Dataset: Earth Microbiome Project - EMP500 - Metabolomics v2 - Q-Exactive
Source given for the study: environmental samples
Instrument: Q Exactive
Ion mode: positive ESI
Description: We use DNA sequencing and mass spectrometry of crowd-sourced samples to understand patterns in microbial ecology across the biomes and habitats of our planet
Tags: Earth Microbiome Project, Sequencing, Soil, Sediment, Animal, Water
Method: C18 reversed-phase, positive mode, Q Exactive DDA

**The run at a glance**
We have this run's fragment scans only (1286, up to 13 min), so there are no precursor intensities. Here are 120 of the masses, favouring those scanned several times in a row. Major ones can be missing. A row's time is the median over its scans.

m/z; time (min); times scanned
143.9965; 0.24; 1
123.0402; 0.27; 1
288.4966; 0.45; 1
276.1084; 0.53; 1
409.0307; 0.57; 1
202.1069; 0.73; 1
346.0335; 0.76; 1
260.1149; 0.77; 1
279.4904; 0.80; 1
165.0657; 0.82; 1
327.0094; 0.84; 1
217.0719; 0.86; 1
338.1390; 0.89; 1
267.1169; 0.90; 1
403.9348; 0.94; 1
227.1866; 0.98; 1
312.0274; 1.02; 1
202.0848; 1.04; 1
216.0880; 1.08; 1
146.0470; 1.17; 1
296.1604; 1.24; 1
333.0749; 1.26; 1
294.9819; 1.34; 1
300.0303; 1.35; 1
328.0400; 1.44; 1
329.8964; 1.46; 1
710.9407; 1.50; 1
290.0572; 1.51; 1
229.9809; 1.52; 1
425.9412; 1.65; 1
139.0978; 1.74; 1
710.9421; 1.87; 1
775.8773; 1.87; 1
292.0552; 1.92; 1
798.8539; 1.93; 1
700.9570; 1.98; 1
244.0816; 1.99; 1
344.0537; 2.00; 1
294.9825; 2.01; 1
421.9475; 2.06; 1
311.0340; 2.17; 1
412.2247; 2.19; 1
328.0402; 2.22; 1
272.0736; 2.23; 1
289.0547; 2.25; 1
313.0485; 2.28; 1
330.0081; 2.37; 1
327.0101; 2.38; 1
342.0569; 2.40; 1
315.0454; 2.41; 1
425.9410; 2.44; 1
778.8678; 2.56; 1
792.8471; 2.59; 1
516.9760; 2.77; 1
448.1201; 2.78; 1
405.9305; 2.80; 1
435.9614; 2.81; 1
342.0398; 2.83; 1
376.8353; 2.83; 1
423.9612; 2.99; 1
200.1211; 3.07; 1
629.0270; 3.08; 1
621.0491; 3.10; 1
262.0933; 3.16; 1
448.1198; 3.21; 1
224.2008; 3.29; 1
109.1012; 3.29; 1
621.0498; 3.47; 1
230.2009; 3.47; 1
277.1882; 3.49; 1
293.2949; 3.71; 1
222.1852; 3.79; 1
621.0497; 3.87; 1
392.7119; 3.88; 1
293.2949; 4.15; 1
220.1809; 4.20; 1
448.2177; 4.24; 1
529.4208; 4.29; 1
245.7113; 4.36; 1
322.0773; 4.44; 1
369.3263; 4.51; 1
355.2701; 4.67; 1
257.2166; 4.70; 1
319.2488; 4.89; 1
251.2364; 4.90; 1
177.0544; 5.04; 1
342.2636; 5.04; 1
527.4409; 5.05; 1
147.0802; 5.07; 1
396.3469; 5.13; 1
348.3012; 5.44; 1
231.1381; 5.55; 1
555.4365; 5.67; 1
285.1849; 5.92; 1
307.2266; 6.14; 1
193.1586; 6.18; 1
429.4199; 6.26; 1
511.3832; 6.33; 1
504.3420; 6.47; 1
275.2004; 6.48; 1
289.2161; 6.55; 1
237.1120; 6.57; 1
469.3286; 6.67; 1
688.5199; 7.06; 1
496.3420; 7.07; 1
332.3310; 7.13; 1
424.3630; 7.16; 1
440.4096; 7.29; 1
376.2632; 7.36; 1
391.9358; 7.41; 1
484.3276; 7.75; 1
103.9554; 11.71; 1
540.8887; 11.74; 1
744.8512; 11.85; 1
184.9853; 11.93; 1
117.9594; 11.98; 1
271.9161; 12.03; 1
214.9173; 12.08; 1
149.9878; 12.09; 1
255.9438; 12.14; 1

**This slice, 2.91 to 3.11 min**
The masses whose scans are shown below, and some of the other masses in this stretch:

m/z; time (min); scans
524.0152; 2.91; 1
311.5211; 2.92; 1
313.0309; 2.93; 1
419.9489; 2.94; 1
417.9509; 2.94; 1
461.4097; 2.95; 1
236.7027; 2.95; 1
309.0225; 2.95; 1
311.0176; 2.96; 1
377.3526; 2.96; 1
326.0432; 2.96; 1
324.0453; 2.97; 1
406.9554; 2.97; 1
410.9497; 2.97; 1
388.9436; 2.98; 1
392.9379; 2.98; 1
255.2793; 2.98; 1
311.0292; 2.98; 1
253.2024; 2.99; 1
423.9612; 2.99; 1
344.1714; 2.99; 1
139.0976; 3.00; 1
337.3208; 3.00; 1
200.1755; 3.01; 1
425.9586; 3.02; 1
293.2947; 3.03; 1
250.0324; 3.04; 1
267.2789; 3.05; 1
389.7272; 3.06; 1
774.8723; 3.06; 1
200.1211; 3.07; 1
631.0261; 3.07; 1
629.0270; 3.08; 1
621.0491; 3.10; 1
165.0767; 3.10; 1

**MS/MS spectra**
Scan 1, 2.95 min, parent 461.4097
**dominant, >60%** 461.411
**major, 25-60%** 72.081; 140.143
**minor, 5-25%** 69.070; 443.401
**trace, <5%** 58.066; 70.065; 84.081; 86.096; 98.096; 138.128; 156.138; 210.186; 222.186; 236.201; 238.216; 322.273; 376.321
C29H53N2O2+; most likely C29H52N2O2 as [M+H]+. No structure assigned. (p = 0.72).
Fragment ions: 69.070: C5H9+ | 70.065: C4H8N+ | 72.081: C4H10N+ | 84.081: C5H10N+ | 138.128: C9H16N+ | 140.143: C9H18N+ | 238.216: C15H28NO+ | 322.273: C20H36NO2+ | 461.411: C29H53N2O2+ (precursor)

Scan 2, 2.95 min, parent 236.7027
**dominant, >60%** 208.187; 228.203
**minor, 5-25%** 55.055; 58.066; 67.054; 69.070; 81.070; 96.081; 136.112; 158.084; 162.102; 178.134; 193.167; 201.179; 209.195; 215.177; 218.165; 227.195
No confident match or formula.

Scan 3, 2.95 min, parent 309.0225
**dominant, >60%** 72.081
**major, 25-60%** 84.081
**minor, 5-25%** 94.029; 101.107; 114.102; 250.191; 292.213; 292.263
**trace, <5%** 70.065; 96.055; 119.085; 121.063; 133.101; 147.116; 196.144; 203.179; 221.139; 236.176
Formula candidates: C13H14BrN2O2+ 0.28. By mass alone: 101.107 C5H13N2+, 94.029 C5H4NO+, 84.081 C5H10N+, 72.081 C4H10N+.

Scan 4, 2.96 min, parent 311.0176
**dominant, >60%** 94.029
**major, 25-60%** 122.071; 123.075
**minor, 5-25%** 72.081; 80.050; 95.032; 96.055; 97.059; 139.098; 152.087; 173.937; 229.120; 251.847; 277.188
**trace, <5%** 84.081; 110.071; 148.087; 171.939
By mass alone: 96.055 C4H6N3+, 94.029 C5H4NO+, 80.050 C5H6N+, 72.081 C4H10N+.

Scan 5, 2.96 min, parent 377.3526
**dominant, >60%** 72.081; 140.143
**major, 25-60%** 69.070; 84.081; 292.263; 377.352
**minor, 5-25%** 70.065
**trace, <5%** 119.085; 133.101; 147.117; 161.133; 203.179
C24H45N2O+; most likely C24H44N2O as [M+H]+. No structure assigned. (p = 0.90).
Fragment ions: 69.070: C5H9+ | 70.065: C4H8N+ | 72.081: C4H10N+ | 84.081: C5H10N+ | 140.143: C9H18N+ | 292.263: C19H34NO+ | 377.352: C24H45N2O+ (precursor)

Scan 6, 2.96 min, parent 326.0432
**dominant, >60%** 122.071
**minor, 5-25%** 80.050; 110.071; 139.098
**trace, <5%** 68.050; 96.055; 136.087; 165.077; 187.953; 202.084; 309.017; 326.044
Formula candidates: C12H12N3O6S+ 0.34. By mass alone: 122.071 C6H8N3+, 110.071 C5H8N3+, 80.050 C5H6N+.

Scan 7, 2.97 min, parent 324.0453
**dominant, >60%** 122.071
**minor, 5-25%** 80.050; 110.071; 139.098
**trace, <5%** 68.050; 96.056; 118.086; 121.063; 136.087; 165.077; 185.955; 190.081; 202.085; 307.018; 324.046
C12H15BrN5O+; most likely C12H14BrN5O as [M+H]+. No structure assigned. (p = 0.99).
Fragment ions: 80.050: C5H6N+ | 110.071: C5H8N3+ | 122.071: C6H8N3+ | 136.087: C7H10N3+ | 139.098: C6H11N4+ | 185.955: C6H5BrNO+ | 324.046: C12H15BrN5O+ (precursor)
Structure candidates for C12H14BrN5O [M+H]+, most likely first: Cc1[nH]c(C(=O)NCC=Cc2cnc(N)[nH]2)cc1Br 0.09 | Cn1c(CC=CNC(=O)c2cc(Br)c[nH]2)cnc1N 0.08 | Nc1ncc(C=CCNC(=O)Cc2cc(Br)c[nH]2)[nH]1 (in silico) 0.04 | something else 0.79

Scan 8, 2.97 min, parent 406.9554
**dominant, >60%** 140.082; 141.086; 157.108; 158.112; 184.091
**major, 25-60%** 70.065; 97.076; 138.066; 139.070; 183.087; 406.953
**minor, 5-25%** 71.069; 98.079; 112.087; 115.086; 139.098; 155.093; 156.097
By mass alone: 157.108 C6H13N4O+, 155.093 C6H11N4O+, 140.082 C6H10N3O+, 139.098 C6H11N4+, 138.066 C6H8N3O+, 115.086 C5H11N2O+, 112.087 C5H10N3+, 97.076 C5H9N2+, 70.065 C4H8N+.

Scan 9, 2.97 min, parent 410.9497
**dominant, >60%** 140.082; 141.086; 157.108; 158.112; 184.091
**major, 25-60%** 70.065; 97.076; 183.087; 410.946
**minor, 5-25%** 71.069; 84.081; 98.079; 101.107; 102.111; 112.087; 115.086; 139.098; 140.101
By mass alone: 157.108 C6H13N4O+, 140.082 C6H10N3O+, 139.098 C6H11N4+, 115.086 C5H11N2O+, 112.087 C5H10N3+, 101.107 C5H13N2+, 97.076 C5H9N2+, 84.081 C5H10N+, 70.065 C4H8N+.

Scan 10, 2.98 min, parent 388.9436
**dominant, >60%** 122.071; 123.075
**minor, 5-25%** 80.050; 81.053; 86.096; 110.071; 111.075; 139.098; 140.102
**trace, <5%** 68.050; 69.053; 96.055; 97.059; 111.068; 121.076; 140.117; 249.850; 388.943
By mass alone: 139.098 C6H11N4+, 122.071 C6H8N3+, 110.071 C5H8N3+, 86.096 C5H12N+, 80.050 C5H6N+.

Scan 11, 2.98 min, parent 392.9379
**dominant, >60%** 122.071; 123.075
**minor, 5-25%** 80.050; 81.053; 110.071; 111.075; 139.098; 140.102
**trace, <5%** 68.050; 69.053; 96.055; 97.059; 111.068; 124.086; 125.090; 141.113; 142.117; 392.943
By mass alone: 139.098 C6H11N4+, 122.071 C6H8N3+, 110.071 C5H8N3+, 80.050 C5H6N+.

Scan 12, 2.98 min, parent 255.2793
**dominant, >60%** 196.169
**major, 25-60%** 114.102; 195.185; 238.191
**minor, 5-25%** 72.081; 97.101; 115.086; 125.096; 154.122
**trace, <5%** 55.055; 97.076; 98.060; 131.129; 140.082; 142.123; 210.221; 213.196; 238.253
By mass alone: 97.101 C7H13+, 72.081 C4H10N+.

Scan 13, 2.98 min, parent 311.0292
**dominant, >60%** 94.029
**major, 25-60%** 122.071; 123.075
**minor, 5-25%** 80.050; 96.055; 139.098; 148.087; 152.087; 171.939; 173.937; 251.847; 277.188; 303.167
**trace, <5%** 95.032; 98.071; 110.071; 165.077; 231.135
By mass alone: 96.055 C4H6N3+, 94.029 C5H4NO+, 80.050 C5H6N+.

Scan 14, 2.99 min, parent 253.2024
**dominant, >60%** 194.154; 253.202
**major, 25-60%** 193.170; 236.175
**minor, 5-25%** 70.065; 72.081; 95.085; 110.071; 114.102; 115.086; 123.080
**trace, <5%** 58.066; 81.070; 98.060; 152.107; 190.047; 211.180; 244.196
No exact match. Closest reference: a known compound, C=CC(=O)NCCCCN=C(N)N ([M+H]+ 185.1397), shifted by +68.0626 (+C5H8). 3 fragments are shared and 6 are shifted. So [M+H]+ of C13H24N4O. The scaffold is a hypothesis.
Fragment ions: 72.081: C4H10N+ | 98.060: C5H8NO+ | 114.102: C5H12N3+ | 115.086: C5H11N2O+ | 123.080: C8H11O+ | 152.107: C9H14NO+ | 193.170: C12H21N2+ | 194.154: C12H20NO+ | 211.180: C12H23N2O+ | 236.175: C13H22N3O+ | 253.202: C13H25N4O+ (precursor)

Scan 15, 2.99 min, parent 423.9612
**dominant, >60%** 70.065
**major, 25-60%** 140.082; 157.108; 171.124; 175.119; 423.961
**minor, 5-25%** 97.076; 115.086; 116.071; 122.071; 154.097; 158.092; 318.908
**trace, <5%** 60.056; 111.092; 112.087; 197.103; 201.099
By mass alone: 171.124 C7H15N4O+, 158.092 C6H12N3O2+, 157.108 C6H13N4O+, 154.097 C7H12N3O+, 140.082 C6H10N3O+, 122.071 C6H8N3+, 116.071 C5H10NO2+, 115.086 C5H11N2O+, 97.076 C5H9N2+, 70.065 C4H8N+.

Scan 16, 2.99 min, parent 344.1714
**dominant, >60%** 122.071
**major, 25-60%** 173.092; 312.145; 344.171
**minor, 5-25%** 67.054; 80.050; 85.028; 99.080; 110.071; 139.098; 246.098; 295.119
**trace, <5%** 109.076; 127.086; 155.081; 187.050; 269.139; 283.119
C17H22N5O3+; most likely C17H21N5O3 as [M+H]+. No structure assigned. (p = 0.83).
Fragment ions: 67.054: C5H7+ | 80.050: C5H6N+ | 85.028: C4H5O2+ | 99.080: C6H11O+ | 110.071: C5H8N3+ | 122.071: C6H8N3+ | 139.098: C6H11N4+ | 173.092: C7H13N2O3+ | 246.098: C11H12N5O2+ | 295.119: C16H15N4O2+ | 312.145: C16H18N5O2+ | 344.171: C17H22N5O3+ (precursor)

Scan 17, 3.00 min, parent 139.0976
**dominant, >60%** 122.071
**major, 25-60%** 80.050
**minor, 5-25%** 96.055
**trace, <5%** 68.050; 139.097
C6H11N4+; most likely C6H10N4 as [M+H]+. No structure assigned. (p = 0.85).
Fragment ions: 68.050: C4H6N+ | 80.050: C5H6N+ | 96.055: C4H6N3+ | 122.071: C6H8N3+ | 139.097: C6H11N4+ (precursor)

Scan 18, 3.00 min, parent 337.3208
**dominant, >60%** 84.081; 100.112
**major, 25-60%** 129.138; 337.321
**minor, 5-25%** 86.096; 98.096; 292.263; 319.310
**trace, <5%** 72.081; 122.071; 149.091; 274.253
Ion formula C21H41N2O+; adduct and structure open. (p = 0.95).
Fragment ions: 84.081: C5H10N+ | 86.096: C5H12N+ | 98.096: C6H12N+ | 100.112: C6H14N+ | 129.138: C7H17N2+ | 274.253: C19H32N+ | 292.263: C19H34NO+ | 319.310: C21H39N2+ | 337.321: C21H41N2O+ (precursor)

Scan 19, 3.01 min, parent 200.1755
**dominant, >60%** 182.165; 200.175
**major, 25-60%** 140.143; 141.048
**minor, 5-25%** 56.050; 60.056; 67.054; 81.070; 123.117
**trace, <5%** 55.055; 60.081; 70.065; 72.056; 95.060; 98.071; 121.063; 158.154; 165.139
C10H22N3O+; most likely C10H21N3O as [M+H]+. No structure assigned. (p = 0.90).
Fragment ions: 55.055: C4H7+ | 56.050: C3H6N+ | 60.081: C3H10N+ | 67.054: C5H7+ | 81.070: C6H9+ | 123.117: C9H15+ | 140.143: C9H18N+ | 158.154: C9H20NO+ | 165.139: C10H17N2+ | 182.165: C10H20N3+ | 200.175: C10H22N3O+ (precursor)

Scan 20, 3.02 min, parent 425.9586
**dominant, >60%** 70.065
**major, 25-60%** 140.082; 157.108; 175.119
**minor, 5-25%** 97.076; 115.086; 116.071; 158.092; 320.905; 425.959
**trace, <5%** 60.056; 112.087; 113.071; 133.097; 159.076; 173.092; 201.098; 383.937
By mass alone: 158.092 C6H12N3O2+, 157.108 C6H13N4O+, 140.082 C6H10N3O+, 116.071 C5H10NO2+, 115.086 C5H11N2O+, 97.076 C5H9N2+, 70.065 C4H8N+.

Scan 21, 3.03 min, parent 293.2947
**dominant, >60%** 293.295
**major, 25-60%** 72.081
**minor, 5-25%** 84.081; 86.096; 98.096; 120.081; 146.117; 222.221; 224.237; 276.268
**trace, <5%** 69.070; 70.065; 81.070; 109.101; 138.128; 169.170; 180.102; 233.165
Ion formula C19H37N2+; adduct and structure open. (p = 0.99).
Fragment ions: 69.070: C5H9+ | 72.081: C4H10N+ | 84.081: C5H10N+ | 86.096: C5H12N+ | 98.096: C6H12N+ | 120.081: C8H10N+ | 222.221: C15H28N+ | 224.237: C15H30N+ | 276.268: C19H34N+ | 293.295: C19H37N2+ (precursor)

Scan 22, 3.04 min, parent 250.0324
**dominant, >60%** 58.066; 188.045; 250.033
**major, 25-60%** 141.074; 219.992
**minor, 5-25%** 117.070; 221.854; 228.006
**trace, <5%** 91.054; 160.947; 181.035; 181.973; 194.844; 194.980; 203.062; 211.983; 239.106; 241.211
No confident match or formula.

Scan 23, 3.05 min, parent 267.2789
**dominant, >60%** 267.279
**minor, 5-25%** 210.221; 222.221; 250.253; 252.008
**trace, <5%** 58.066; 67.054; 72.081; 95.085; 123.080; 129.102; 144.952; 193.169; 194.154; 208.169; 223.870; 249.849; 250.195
C17H35N2+; most likely C17H34N2 as [M+H]+. No structure assigned. (p = 0.70).
Fragment ions: 58.066: C3H8N+ | 210.221: C14H28N+ | 222.221: C15H28N+ | 250.253: C17H32N+ | 267.279: C17H35N2+ (precursor)
Structure candidates for C17H34N2 [M+H]+, most likely first: NCCCN1CCCCC=CCCCCCCCC1 (in silico) 0.14 | CCCCCC=CCC=CCCCCNCCCN (in silico) 0.04 | something else 0.82

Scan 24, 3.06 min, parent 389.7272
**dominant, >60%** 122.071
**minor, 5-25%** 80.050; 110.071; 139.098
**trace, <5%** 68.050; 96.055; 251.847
By mass alone: 139.098 C6H11N4+, 122.071 C6H8N3+, 110.071 C5H8N3+, 80.050 C5H6N+.

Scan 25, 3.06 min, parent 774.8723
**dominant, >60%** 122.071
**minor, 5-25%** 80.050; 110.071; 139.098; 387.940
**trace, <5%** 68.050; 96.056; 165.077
By mass alone: 139.098 C6H11N4+, 122.071 C6H8N3+, 110.071 C5H8N3+, 80.050 C5H6N+.

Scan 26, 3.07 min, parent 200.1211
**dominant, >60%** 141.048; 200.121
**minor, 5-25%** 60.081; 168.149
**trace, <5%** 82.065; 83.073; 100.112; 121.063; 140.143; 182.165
Formula candidates: C9H18N3S+ 0.31. Precursor loses C3H9N to 141.048. By mass alone: 168.149 C9H18N3+, 60.081 C3H10N+.

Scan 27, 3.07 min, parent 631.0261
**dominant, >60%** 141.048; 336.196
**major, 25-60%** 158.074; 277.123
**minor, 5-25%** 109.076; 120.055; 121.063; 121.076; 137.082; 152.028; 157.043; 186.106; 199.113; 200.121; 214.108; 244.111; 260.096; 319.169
By mass alone: 137.082 C6H9N4+, 121.076 C7H9N2+, 120.055 C6H6N3+, 109.076 C6H9N2+.

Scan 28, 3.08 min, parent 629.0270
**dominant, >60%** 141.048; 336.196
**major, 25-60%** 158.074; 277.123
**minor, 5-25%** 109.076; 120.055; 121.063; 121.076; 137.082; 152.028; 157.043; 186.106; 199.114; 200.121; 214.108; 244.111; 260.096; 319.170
By mass alone: 137.082 C6H9N4+, 121.076 C7H9N2+, 120.055 C6H6N3+, 109.076 C6H9N2+.

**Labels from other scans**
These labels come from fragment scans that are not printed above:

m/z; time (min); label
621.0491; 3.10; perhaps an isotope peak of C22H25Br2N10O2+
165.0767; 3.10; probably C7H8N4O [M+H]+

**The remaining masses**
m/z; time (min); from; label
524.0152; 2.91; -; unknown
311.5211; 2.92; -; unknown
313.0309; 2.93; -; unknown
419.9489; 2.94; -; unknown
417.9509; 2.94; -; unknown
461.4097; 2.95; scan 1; probably C29H52N2O2 [M+H]+
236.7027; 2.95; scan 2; unknown
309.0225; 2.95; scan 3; unknown
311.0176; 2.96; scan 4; unknown
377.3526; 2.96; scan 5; probably C24H44N2O [M+H]+
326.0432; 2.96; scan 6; unknown
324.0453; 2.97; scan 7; probably C12H14BrN5O [M+H]+
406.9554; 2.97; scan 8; unknown
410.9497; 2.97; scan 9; unknown
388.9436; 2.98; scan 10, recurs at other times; unknown (perhaps background, or a peak's tail)
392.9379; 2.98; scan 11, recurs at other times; unknown (perhaps background, or a peak's tail)
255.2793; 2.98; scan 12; unknown
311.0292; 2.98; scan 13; unknown
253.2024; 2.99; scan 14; probably C13H24N4O [M+H]+
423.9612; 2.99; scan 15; unknown
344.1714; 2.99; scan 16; probably C17H21N5O3 [M+H]+
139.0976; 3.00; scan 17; probably C6H10N4 [M+H]+
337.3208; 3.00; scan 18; C21H41N2O+
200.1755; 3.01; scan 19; probably C10H21N3O [M+H]+
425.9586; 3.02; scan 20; unknown
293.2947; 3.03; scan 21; C19H37N2+
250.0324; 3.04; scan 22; unknown
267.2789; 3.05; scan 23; probably C17H34N2 [M+H]+
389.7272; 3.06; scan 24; unknown
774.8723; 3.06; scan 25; unknown
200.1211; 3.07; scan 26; unknown
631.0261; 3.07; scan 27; unknown
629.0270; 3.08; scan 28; unknown